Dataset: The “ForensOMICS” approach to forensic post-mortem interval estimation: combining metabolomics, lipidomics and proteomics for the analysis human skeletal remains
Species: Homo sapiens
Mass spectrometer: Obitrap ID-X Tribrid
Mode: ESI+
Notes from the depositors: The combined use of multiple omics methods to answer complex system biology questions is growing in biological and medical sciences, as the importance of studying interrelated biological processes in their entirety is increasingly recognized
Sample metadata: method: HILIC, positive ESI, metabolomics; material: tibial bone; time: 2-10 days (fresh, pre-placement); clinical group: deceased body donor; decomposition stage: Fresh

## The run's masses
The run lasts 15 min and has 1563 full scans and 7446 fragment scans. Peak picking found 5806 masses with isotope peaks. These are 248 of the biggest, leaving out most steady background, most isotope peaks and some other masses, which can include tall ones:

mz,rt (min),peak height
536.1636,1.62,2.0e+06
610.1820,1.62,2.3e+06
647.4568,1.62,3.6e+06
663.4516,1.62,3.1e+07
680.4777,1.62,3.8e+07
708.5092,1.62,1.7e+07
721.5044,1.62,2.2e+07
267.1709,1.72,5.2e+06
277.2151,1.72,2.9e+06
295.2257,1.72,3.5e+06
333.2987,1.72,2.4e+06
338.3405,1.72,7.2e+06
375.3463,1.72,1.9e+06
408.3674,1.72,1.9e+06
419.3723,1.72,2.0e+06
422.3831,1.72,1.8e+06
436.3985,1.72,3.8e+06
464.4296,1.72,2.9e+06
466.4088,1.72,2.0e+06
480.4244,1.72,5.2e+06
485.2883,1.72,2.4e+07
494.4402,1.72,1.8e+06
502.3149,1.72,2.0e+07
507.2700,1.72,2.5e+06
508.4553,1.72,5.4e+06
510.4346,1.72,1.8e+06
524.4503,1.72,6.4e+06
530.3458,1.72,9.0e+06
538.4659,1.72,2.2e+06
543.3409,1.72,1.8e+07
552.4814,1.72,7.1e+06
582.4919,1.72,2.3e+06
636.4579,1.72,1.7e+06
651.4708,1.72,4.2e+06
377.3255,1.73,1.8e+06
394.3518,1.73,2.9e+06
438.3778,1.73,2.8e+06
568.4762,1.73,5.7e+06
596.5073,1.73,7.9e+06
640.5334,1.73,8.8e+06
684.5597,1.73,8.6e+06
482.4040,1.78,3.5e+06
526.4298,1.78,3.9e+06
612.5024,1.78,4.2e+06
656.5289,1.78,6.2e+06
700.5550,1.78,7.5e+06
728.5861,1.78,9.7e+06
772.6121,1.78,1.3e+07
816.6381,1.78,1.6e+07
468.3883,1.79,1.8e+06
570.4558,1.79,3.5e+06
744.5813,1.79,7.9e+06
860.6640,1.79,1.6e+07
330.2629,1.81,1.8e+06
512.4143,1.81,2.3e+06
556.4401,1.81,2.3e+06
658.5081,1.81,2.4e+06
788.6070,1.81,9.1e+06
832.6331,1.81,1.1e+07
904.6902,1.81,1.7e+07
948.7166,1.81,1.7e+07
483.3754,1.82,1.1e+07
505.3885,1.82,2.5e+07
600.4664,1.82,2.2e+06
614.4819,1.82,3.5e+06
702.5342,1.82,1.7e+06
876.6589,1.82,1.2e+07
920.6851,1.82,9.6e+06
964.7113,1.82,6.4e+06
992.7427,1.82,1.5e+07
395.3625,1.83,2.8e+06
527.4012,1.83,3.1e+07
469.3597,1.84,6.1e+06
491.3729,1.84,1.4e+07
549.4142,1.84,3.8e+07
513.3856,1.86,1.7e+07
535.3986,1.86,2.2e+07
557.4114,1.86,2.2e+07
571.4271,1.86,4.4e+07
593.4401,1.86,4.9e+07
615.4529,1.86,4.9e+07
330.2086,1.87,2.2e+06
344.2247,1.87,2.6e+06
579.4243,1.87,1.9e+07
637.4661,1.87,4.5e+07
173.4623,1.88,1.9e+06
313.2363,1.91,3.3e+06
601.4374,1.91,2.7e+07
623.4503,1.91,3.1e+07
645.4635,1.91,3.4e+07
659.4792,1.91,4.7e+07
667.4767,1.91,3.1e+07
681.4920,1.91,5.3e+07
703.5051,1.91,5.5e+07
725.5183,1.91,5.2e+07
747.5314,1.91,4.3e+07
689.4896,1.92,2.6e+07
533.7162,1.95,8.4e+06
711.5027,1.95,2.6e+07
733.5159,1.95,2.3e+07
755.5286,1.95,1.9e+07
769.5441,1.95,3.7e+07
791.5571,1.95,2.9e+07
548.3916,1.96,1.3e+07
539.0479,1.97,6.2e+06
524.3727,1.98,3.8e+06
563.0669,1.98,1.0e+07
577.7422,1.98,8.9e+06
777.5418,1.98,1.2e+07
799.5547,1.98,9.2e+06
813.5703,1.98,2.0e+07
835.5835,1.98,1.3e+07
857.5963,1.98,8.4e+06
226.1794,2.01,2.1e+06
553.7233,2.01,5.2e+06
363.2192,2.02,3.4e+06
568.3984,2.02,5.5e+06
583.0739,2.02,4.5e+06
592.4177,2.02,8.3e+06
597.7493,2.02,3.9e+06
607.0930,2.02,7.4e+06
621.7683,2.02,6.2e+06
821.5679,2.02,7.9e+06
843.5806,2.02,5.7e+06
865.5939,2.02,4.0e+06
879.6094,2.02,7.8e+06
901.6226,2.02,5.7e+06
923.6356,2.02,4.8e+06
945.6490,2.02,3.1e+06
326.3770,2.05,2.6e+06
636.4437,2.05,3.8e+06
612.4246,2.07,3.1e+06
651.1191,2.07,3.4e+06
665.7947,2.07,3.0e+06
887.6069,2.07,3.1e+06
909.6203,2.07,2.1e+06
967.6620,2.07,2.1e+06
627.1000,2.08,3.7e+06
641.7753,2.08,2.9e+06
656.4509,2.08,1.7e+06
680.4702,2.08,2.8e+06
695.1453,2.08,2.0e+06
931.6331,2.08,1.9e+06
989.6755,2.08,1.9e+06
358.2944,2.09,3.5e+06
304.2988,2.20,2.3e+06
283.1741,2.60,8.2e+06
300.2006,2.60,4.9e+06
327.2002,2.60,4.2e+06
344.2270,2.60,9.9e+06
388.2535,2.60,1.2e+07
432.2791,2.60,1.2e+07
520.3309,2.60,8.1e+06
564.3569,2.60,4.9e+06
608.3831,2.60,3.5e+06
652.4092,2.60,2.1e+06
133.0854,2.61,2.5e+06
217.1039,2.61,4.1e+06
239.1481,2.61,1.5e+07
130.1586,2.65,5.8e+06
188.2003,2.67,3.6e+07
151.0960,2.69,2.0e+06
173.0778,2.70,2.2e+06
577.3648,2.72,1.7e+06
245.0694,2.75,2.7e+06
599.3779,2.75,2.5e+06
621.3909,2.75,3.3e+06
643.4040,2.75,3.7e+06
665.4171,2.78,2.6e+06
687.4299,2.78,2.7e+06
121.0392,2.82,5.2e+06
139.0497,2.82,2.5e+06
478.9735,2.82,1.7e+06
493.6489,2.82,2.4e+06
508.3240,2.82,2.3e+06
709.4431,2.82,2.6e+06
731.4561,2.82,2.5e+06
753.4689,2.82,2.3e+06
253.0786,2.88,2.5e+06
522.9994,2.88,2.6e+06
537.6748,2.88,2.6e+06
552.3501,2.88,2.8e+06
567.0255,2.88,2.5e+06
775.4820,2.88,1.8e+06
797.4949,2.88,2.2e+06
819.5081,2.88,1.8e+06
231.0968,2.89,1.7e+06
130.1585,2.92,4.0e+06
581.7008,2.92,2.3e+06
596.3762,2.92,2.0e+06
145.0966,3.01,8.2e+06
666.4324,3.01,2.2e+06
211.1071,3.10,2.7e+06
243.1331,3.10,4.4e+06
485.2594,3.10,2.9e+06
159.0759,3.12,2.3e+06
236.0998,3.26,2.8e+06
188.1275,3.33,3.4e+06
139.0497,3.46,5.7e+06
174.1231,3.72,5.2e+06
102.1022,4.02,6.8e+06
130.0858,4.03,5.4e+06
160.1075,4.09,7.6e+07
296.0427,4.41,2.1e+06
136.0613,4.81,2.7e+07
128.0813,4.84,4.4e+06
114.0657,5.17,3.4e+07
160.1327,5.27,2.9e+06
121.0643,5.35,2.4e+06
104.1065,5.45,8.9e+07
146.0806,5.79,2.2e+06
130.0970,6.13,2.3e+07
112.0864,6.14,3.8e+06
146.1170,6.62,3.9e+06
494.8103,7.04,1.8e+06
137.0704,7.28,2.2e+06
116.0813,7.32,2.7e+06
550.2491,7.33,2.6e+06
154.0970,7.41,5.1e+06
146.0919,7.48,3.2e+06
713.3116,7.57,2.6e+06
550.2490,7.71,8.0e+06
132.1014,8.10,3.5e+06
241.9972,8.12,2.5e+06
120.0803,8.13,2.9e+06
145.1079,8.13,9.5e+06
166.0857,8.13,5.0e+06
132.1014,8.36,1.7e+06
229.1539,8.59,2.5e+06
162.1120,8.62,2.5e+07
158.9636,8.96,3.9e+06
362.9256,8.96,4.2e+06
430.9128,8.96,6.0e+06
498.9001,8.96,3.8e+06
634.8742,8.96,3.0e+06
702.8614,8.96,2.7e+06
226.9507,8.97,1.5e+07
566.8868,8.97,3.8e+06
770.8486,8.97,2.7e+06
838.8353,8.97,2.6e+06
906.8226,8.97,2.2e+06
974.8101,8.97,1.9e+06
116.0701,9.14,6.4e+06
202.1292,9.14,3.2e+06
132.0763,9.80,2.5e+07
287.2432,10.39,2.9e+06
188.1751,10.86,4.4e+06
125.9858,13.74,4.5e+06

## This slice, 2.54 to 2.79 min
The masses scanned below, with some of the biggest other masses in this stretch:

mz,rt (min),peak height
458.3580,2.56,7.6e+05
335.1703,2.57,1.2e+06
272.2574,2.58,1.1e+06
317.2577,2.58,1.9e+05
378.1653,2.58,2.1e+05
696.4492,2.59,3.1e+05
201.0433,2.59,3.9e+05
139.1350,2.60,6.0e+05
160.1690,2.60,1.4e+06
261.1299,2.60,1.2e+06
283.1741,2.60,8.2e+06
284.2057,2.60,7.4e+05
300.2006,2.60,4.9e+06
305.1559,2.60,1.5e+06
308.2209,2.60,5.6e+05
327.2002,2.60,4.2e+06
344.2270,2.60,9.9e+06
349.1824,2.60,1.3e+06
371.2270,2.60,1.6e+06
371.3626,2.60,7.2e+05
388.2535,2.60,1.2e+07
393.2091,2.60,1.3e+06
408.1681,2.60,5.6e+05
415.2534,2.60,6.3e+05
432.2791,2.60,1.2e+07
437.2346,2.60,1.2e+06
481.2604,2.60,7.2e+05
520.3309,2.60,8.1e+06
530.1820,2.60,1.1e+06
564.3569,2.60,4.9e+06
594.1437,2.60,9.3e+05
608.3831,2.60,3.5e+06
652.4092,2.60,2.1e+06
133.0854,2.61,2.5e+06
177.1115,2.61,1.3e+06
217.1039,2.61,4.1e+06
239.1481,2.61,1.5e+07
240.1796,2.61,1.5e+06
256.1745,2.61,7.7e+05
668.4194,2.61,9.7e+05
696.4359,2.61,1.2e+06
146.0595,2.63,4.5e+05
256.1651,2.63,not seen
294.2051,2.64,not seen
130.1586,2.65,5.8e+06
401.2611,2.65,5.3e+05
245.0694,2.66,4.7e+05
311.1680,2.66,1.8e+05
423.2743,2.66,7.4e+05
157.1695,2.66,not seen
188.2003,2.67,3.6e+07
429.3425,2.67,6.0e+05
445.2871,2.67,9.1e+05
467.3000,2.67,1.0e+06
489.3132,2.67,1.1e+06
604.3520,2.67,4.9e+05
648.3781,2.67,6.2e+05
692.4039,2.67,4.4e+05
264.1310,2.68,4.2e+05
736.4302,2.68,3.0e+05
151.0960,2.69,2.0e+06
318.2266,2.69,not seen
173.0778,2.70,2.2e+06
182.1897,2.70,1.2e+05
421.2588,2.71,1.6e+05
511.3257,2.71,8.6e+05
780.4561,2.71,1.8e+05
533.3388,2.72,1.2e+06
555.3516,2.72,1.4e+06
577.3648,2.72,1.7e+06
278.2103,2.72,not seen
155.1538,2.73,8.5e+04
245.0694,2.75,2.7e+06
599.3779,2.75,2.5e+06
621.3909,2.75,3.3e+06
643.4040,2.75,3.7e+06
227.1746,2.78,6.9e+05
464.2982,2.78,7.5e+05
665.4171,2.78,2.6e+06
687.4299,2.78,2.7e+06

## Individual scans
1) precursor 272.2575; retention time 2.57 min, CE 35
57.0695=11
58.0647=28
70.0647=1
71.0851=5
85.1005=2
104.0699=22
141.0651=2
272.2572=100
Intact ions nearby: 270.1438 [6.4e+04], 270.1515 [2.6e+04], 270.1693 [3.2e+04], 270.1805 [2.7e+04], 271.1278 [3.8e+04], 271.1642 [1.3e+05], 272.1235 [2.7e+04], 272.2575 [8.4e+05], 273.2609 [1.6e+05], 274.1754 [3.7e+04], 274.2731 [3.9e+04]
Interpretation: [M+H]+ of C16H33NO2; probably 2-(Dodecyldimethylammonio)acetate, CCCCCCCCCCCC[N+](C)(C)CC(=O)[O-] or a near isomer. Estimated probability 0.82. Class: Carboxylic acids and derivatives.

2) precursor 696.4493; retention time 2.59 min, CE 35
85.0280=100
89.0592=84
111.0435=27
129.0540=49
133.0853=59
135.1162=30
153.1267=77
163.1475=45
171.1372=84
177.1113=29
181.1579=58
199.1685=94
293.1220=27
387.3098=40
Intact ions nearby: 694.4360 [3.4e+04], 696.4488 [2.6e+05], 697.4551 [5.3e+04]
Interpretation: [M+NH4]+ of C34H62O13; a weak lead is CCCCCCCCCC(CC(=O)OC(CCCCCCC)CC(=O)O)OC1OC(C)C(O)C(O)C1OC1OC(C)C(O)C(O)C1O or something close to it. Estimated probability 0.52. Class: Fatty Acyls.
Chance of each structure for C34H62O13 [M+NH4]+:
  CCCCCCCCCC(CC(=O)OC(CCCCCCC)CC(=O)O)OC1OC(C)C(O)C(O)C1OC1OC(C)C(O)C(O)C1O, p=0.07
  CCCCCCCCCC(CC(=O)O)OC(=O)CC(CCCCCCC)OC1OC(C)C(O)C(O)C1OC1OC(C)C(O)C(O)C1O, p=0.05
  not listed, p=0.88

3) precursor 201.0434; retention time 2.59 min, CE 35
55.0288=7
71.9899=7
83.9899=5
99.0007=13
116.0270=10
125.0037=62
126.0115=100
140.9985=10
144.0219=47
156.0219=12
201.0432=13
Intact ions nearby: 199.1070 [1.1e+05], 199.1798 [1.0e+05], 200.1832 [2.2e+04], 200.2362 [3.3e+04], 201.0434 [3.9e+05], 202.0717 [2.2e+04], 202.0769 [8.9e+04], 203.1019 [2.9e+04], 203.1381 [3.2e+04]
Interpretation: Mass differences fit CH3NO to 156.0219, C2H5NO2 to 126.0115. [M+H]+ of C6H8N4O2S; best candidate, uncertain: 2-(2-amino-1,3-thiazol-4-yl)-2-methoxyiminoacetamide, CON=C(C(N)=O)c1csc(N)n1. Estimated probability 0.51.
Chance of each structure for C6H8N4O2S [M+H]+:
  2-(2-amino-1,3-thiazol-4-yl)-2-methoxyiminoacetamide, CON=C(C(N)=O)c1csc(N)n1, p=0.51
  not listed, p=0.49

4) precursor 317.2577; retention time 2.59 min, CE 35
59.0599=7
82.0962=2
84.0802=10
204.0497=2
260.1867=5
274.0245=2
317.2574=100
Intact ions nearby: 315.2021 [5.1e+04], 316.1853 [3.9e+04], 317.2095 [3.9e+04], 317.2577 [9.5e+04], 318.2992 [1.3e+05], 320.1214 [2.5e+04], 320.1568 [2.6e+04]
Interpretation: Tentative composition C20H33N2O+. Estimated probability 0.74.

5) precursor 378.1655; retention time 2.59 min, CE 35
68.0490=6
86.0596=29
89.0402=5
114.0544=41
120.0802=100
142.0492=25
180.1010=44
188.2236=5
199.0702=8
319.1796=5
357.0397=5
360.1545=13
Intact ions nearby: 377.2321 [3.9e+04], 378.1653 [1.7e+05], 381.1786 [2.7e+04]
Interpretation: Mass differences fit H2O to 360.1545. Formula candidates: C18H24N3O6+ 0.68. The first would be C18H23N3O6 as [M+H]+.

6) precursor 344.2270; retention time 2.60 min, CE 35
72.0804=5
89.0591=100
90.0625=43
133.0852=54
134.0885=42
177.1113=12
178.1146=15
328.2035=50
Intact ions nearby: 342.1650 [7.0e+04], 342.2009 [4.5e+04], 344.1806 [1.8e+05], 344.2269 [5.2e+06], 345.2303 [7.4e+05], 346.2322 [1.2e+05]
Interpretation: [M+NH4]+ of C14H30O8; best candidate, uncertain: heptaethylene glycol, OCCOCCOCCOCCOCCOCCOCCO. Estimated probability 0.68.
Chance of each structure for C14H30O8 [M+NH4]+:
  heptaethylene glycol, OCCOCCOCCOCCOCCOCCOCCO, p=0.68
  not listed, p=0.32

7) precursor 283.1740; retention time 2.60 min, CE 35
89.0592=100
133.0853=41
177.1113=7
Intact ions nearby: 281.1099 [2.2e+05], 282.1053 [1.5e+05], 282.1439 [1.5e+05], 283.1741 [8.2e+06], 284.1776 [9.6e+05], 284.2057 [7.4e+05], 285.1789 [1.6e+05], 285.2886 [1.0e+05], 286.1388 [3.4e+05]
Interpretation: Likely Hexaethylene glycol, OCCOCCOCCOCCOCCOCCO (C12H26O7, [M+H]+). Estimated probability 0.83.
Chance of each structure for C12H26O7 [M+H]+:
  Hexaethylene glycol, OCCOCCOCCOCCOCCOCCO, p=0.83
  not listed, p=0.17

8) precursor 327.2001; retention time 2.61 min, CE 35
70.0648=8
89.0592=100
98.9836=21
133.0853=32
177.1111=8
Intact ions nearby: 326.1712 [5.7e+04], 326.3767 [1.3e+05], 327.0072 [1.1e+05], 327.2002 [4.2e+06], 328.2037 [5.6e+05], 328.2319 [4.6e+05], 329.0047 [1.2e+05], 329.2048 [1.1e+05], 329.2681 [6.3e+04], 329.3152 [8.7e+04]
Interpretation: Elutes with scan 6, and together they fit one molecule, C14H30O8, as [M+NH4]+ there and [M+H]+ here. Likely heptaethylene glycol, OCCOCCOCCOCCOCCOCCOCCO (C14H30O8, [M+H]+). Estimated probability 0.82. Class: Organooxygen compounds. This ion alone may not settle the call.

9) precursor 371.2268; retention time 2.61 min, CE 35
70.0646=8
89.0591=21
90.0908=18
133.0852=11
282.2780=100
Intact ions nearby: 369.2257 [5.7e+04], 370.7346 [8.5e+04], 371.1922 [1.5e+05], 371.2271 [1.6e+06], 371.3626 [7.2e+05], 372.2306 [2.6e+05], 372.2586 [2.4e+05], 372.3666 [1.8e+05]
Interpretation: Tentative composition C16H35O9+. Some main peaks are unassigned, so the spectrum may be mixed.

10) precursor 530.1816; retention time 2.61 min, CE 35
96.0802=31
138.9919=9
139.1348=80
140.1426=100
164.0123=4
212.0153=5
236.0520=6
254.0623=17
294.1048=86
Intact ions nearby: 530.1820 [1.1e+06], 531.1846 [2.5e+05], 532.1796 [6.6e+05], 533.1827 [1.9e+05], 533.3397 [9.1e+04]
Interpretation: No annotation.

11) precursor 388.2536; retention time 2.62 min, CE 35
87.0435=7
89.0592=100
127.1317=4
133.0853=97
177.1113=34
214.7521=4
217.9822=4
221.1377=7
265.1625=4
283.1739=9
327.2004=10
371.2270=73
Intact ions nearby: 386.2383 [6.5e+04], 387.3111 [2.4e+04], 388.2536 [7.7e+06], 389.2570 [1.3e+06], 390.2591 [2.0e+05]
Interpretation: Elutes with scan 9, and the two masses fit one molecule, C16H34O9, as [M+H]+ there and [M+NH4]+ here. [M+NH4]+ of C16H34O9: Octaethylene glycol, OCCOCCOCCOCCOCCOCCOCCOCCO, or an isomer much like it. Estimated probability 0.93. Class: Organooxygen compounds.
Chance of each structure for C16H34O9 [M+NH4]+:
  Octaethylene glycol, OCCOCCOCCOCCOCCOCCOCCOCCO, p=0.45
  not listed, p=0.55

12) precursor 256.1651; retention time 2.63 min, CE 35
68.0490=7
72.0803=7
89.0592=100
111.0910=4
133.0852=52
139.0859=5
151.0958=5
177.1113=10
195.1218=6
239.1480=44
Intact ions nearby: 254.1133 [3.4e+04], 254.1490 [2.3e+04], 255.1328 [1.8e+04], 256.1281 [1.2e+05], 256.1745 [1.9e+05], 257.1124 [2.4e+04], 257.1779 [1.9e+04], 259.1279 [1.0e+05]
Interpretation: Tentative composition C12H22N3O3+. This ion alone may not settle the call. Estimated probability 0.82.

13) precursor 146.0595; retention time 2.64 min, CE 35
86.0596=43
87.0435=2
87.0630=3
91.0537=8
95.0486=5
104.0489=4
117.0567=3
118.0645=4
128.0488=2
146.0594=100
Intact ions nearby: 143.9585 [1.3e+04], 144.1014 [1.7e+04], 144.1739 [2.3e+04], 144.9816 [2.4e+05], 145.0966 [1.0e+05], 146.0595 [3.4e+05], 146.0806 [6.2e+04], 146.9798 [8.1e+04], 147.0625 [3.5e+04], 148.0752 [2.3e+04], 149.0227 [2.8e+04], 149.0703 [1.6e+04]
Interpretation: Mass differences fit CO to 118.0645. Ion formula C9H8NO+; adduct and structure open.

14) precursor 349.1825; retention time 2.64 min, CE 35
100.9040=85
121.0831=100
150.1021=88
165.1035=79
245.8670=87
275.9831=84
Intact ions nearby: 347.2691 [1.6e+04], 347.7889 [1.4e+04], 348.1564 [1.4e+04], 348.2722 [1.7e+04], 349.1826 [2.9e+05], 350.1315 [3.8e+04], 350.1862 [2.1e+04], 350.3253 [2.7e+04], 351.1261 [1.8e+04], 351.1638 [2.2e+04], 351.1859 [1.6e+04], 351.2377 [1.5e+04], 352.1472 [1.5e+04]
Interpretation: Comes out with scan 8, and the two masses fit one molecule, C14H30O8, as [M+H]+ there and [M+Na]+ here. So this ion is probably C14H30NaO8+.

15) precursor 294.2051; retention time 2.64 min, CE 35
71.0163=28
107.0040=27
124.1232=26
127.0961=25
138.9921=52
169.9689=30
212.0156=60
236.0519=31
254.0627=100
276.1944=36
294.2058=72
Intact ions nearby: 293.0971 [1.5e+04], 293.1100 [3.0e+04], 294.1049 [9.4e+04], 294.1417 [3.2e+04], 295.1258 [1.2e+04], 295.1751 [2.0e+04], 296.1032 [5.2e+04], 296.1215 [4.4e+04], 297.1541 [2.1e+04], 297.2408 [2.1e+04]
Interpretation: Mass differences fit H2O to 276.1944. Ion formula C17H28NO3+; adduct and structure open. This scan alone may not settle the call.

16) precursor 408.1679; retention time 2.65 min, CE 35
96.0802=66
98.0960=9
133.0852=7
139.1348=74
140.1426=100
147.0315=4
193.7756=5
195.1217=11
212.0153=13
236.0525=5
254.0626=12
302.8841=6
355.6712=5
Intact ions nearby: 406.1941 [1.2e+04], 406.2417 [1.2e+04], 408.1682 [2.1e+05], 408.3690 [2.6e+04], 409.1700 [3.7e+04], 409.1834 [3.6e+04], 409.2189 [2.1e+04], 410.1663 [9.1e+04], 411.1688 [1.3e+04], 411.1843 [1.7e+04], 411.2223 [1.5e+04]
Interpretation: No annotation.

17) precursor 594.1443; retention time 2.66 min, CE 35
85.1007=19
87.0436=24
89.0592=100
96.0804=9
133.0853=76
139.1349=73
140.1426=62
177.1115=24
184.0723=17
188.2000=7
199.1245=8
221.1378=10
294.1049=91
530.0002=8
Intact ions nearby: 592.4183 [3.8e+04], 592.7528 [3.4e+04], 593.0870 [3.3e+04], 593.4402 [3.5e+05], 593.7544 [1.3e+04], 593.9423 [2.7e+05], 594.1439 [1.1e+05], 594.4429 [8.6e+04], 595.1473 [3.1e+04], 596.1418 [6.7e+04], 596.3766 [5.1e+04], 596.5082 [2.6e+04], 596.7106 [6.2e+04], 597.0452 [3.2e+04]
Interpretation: No annotation. The spectrum may be mixed.

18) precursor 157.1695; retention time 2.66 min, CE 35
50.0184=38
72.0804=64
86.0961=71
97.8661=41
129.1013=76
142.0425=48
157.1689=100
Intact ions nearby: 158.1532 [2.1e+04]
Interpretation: C9H21N2+; most likely C9H20N2 as [M+H]+. No structure assigned.

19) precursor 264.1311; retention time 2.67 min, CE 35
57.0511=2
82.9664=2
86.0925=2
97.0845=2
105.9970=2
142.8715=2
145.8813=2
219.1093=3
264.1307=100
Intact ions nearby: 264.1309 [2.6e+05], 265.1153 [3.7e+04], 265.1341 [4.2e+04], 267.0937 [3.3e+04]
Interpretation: Mass differences fit CH3NO to 219.1093. Ion formula C11H19N3NaO3+; adduct and structure open. This ion alone may not settle the call.

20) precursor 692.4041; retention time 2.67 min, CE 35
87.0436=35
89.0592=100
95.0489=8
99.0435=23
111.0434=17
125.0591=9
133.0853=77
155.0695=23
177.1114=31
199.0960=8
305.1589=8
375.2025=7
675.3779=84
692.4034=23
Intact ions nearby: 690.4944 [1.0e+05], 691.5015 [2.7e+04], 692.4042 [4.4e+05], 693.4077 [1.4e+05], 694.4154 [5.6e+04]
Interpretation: Mass differences fit NH3 to 675.3779. C30H62NO16+; most likely C30H58O16 as [M+NH4]+. No structure assigned. Estimated probability 0.89.
Chance of each structure for C30H58O16 [M+NH4]+:
  OCCOCCOCCOCCOCCOCCOC1COC2C(OCCOCCOCCOCCOCCOCCO)COC12 (in silico), p=0.08
  O=C(O)CCCCC(=O)OCCOCCOCCOCCOCCOCCOCCOCCOCCOCCOCCOCCO, p=0.04
  O=C(CCCCC(=O)OCCOCCOCCOCCOCCOCCO)OCCOCCOCCOCCOCCOCCO (in silico), p=0.03
  not listed, p=0.85

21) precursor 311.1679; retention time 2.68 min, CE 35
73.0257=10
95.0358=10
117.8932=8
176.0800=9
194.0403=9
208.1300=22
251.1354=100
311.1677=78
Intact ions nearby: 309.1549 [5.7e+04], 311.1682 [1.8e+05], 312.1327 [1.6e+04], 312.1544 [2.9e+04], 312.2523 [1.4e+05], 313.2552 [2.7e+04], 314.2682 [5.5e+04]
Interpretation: Formula candidates: C12H24N4NaO4+ 0.17.

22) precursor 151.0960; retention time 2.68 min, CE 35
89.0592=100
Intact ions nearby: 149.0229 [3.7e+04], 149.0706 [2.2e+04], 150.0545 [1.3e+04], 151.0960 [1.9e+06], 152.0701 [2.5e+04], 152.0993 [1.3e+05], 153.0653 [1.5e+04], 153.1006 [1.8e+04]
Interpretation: Likely Triethylene glycol, OCCOCCOCCO (C6H14O4, [M+H]+). Estimated probability 0.81. Class: Organooxygen compounds.
Chance of each structure for C6H14O4 [M+H]+:
  Triethylene glycol, OCCOCCOCCO, p=0.81
  not listed, p=0.19

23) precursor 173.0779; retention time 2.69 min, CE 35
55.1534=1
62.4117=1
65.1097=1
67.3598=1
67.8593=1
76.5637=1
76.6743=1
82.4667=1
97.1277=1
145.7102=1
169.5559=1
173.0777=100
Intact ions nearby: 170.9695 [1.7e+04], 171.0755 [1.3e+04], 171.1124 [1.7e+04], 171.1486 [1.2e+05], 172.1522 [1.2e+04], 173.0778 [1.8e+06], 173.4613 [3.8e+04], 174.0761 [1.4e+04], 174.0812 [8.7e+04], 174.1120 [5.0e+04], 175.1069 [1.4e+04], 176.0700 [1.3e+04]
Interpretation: Appears at about the same time as scan 22, and together they fit one molecule, C6H14O4, as [M+H]+ there and [M+Na]+ here. That would make the ion C6H14NaO4+.

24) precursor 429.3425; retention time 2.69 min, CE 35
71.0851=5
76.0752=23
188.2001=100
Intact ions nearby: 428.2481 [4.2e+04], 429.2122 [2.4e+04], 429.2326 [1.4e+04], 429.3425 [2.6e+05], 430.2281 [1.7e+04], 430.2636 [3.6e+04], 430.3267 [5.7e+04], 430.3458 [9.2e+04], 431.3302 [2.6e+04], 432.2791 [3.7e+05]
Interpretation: Formula candidates: C22H45N4O4+ 0.36.

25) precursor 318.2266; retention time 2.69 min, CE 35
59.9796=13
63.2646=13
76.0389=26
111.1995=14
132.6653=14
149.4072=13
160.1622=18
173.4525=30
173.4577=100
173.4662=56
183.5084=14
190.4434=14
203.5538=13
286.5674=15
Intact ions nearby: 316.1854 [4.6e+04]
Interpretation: Tentative composition C16H32NO5+. This scan alone may not settle the call. Some main peaks are unassigned, so the spectrum may be mixed.

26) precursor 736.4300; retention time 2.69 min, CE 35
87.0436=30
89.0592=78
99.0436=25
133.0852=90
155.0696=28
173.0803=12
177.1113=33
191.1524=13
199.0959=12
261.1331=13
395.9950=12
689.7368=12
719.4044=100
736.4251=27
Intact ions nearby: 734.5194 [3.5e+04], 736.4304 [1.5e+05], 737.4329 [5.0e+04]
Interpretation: Tentative composition C32H66NO17+. Estimated probability 0.56.

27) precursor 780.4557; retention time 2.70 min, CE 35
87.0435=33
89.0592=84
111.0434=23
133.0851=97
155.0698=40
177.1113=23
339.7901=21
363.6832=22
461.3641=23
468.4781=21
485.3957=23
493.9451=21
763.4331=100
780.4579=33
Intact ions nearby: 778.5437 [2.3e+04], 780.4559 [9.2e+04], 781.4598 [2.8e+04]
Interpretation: Unknown.

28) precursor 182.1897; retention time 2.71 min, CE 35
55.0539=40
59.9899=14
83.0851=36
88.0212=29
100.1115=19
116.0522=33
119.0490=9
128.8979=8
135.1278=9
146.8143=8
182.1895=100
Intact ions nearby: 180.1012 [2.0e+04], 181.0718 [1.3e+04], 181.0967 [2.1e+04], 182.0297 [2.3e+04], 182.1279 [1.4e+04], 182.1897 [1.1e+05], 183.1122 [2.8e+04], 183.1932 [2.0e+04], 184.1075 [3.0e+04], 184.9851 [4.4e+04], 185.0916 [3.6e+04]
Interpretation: Ion formula C12H24N+; adduct and structure open.

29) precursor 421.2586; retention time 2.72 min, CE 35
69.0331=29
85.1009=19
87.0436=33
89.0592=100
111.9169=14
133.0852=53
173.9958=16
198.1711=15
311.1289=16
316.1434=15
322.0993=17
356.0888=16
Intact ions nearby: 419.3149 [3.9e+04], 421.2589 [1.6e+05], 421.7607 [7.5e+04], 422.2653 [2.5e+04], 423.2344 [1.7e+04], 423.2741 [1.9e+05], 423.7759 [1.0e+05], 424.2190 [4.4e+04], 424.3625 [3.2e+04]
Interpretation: No annotation.

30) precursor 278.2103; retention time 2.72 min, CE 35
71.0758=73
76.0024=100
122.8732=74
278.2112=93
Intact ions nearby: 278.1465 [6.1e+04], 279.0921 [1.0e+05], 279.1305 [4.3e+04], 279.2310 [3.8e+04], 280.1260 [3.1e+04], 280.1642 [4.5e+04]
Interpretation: Tentative composition C17H28NO2+.

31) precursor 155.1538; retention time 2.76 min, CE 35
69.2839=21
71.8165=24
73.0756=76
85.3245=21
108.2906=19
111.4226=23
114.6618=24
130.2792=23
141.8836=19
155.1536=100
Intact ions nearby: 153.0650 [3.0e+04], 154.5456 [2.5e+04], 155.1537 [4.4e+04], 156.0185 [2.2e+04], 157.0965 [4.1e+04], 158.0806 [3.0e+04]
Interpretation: Ion formula C9H19N2+; adduct and structure open. This scan alone may not settle the call.

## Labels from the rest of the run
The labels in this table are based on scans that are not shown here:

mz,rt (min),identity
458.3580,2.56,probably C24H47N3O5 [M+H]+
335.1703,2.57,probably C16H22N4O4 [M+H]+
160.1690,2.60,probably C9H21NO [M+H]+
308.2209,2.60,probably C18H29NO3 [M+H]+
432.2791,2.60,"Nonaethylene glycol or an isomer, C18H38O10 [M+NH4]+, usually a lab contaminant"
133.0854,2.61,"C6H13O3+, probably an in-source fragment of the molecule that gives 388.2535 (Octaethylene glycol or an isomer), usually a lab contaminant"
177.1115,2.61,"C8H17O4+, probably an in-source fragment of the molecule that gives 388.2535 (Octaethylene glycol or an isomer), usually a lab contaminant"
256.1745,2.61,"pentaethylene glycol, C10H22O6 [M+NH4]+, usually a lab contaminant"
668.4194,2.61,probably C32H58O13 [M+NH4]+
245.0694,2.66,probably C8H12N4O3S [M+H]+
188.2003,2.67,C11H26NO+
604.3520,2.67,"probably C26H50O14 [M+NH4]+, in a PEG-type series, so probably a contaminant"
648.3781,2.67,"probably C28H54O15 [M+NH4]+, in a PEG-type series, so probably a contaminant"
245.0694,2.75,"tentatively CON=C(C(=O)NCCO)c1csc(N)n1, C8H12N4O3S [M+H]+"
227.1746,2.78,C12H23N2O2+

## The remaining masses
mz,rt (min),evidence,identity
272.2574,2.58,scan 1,"likely 2-(Dodecyldimethylammonio)acetate or an isomer, C16H33NO2 [M+H]+, usually a lab contaminant"
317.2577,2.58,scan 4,tentatively C20H33N2O+
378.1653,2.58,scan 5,unlabelled
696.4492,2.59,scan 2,"tentatively CCCCCCCCCC(CC(=O)OC(CCCCCCC)CC(=O)O)OC1OC(C)C(O)C(O)C1OC1OC(C)C(O)C(O)C1O or an isomer, C34H62O13 [M+NH4]+"
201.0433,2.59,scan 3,"tentatively 2-(2-amino-1,3-thiazol-4-yl)-2-methoxyiminoacetamide, C6H8N4O2S [M+H]+"
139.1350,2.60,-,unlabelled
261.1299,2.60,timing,"probably [M+Na]+ of the molecule that gives 256.1745 (pentaethylene glycol), usually a lab contaminant"
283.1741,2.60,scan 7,"likely Hexaethylene glycol, C12H26O7 [M+H]+, usually a lab contaminant"
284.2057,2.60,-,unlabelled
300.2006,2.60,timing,"probably [M+NH4]+ of the molecule that gives 283.1741 (likely Hexaethylene glycol), usually a lab contaminant"
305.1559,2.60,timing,"probably [M+Na]+ of the molecule that gives 283.1741 (likely Hexaethylene glycol), usually a lab contaminant"
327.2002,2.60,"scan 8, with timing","likely heptaethylene glycol, C14H30O8 [M+H]+, usually a lab contaminant, though it may just be an in-source fragment of the molecule that gives 388.2535 (Octaethylene glycol or an isomer), usually a lab contaminant"
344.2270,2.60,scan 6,"tentatively heptaethylene glycol, C14H30O8 [M+NH4]+, usually a lab contaminant"
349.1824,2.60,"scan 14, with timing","probably [M+Na]+ of the molecule that gives 344.2270 (tentatively heptaethylene glycol), usually a lab contaminant"
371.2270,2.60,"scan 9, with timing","probably [M+H]+ of the molecule that gives 388.2535 (Octaethylene glycol or an isomer), usually a lab contaminant"
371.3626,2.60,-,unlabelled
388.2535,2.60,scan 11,"Octaethylene glycol or an isomer, C16H34O9 [M+NH4]+, usually a lab contaminant"
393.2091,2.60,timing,"probably [M+Na]+ of the molecule that gives 388.2535 (Octaethylene glycol or an isomer), usually a lab contaminant"
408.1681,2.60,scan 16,unlabelled
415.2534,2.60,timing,"probably [M+H]+ of the molecule that gives 432.2791 (Nonaethylene glycol or an isomer), usually a lab contaminant"
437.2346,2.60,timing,"probably [M+Na]+ of the molecule that gives 432.2791 (Nonaethylene glycol or an isomer), usually a lab contaminant"
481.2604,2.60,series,"probably an ethoxylated polymer, one of a series with steps of C2H4O"
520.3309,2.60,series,"probably an ethoxylated polymer, one of a series with steps of C2H4O"
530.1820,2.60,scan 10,unlabelled
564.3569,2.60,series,"probably an ethoxylated polymer, one of a series with steps of C2H4O"
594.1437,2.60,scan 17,unlabelled
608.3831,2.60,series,"probably an ethoxylated polymer, one of a series with steps of C2H4O"
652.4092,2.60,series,"probably an ethoxylated polymer, one of a series with steps of C2H4O"
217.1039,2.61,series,"probably an ethoxylated polymer, one of a series with steps of C2H4O"
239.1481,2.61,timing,"probably [M+H]+ of the molecule that gives 256.1745 (pentaethylene glycol), usually a lab contaminant"
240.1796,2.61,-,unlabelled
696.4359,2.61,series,"probably an ethoxylated polymer, one of a series with steps of C2H4O"
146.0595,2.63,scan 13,probably C9H8NO+
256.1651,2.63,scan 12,"tentatively C12H22N3O3+ (not in the survey scan, so doubtful)"
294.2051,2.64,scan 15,"probably C17H28NO3+ (not in the survey scan, so doubtful)"
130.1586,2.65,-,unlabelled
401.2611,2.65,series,"probably an ethoxylated polymer, one of a series with steps of C2H4O"
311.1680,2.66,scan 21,unlabelled
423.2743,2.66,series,"probably an ethoxylated polymer, one of a series with steps of C2H4O"
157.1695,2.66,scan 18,"probably C9H20N2 [M+H]+ (not in the survey scan, so doubtful)"
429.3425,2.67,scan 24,unlabelled
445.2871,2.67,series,"probably an ethoxylated polymer, one of a series with steps of C2H4O"
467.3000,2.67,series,"probably an ethoxylated polymer, one of a series with steps of C2H4O"
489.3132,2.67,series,"probably an ethoxylated polymer, one of a series with steps of C2H4O"
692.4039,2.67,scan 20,"probably C30H58O16 [M+NH4]+, in a PEG-type series, so probably a contaminant"
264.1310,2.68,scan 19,probably C11H19N3NaO3+
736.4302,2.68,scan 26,"tentatively C32H66NO17+, in a PEG-type series, so probably a contaminant"
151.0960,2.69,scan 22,"likely Triethylene glycol, C6H14O4 [M+H]+, usually a lab contaminant"
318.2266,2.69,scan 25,"tentatively C16H32NO5+ (the spectrum may be mixed) (not in the survey scan, so doubtful)"
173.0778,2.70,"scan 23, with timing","probably [M+Na]+ of the molecule that gives 151.0960 (likely Triethylene glycol), usually a lab contaminant"
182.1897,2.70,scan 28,probably C12H24N+
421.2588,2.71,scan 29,unlabelled
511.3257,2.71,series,"probably an ethoxylated polymer, one of a series with steps of C2H4O"
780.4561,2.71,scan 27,unlabelled
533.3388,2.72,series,"probably an ethoxylated polymer, one of a series with steps of C2H4O"
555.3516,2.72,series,"probably an ethoxylated polymer, one of a series with steps of C2H4O"
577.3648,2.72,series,"probably an ethoxylated polymer, one of a series with steps of C2H4O"
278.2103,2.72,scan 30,"tentatively C17H28NO2+ (not in the survey scan, so doubtful)"
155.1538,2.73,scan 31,probably C9H19N2+
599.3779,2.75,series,"probably an ethoxylated polymer, one of a series with steps of C2H4O"
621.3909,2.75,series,"probably an ethoxylated polymer, one of a series with steps of C2H4O"
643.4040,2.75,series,"probably an ethoxylated polymer, one of a series with steps of C2H4O"
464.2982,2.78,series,"probably an ethoxylated polymer, one of a series with steps of C2H4O"
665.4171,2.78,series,"probably an ethoxylated polymer, one of a series with steps of C2H4O"
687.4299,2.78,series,"probably an ethoxylated polymer, one of a series with steps of C2H4O"

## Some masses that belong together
- At 2.60 min, 5 masses probably come from one molecule, Octaethylene glycol or an isomer (C16H34O9), usually a lab contaminant: 388.2535 [M+NH4]+, 371.2270 [M+H]+, 393.2091 [M+Na]+, 133.0854 fragment and 177.1115 fragment.
- At 2.60 min, 3 masses probably come from one molecule, likely Hexaethylene glycol (C12H26O7), usually a lab contaminant: 283.1741 [M+H]+, 305.1559 [M+Na]+ and 300.2006 [M+NH4]+.
- At 2.60 min, 3 masses probably come from one molecule, Nonaethylene glycol or an isomer (C18H38O10), usually a lab contaminant: 432.2791 [M+NH4]+, 415.2534 [M+H]+ and 437.2346 [M+Na]+.
- At 2.60 min, 2 masses probably come from one molecule, tentatively heptaethylene glycol (C14H30O8), usually a lab contaminant: 344.2270 [M+NH4]+ and 349.1824 [M+Na]+.
- At 2.61 min, 3 masses probably come from one molecule, pentaethylene glycol (C10H22O6), usually a lab contaminant: 256.1745 [M+NH4]+, 239.1481 [M+H]+ and 261.1299 [M+Na]+.
- At 2.69 min, 2 masses probably come from one molecule, likely Triethylene glycol (C6H14O4), usually a lab contaminant: 151.0960 [M+H]+ and 173.0778 [M+Na]+.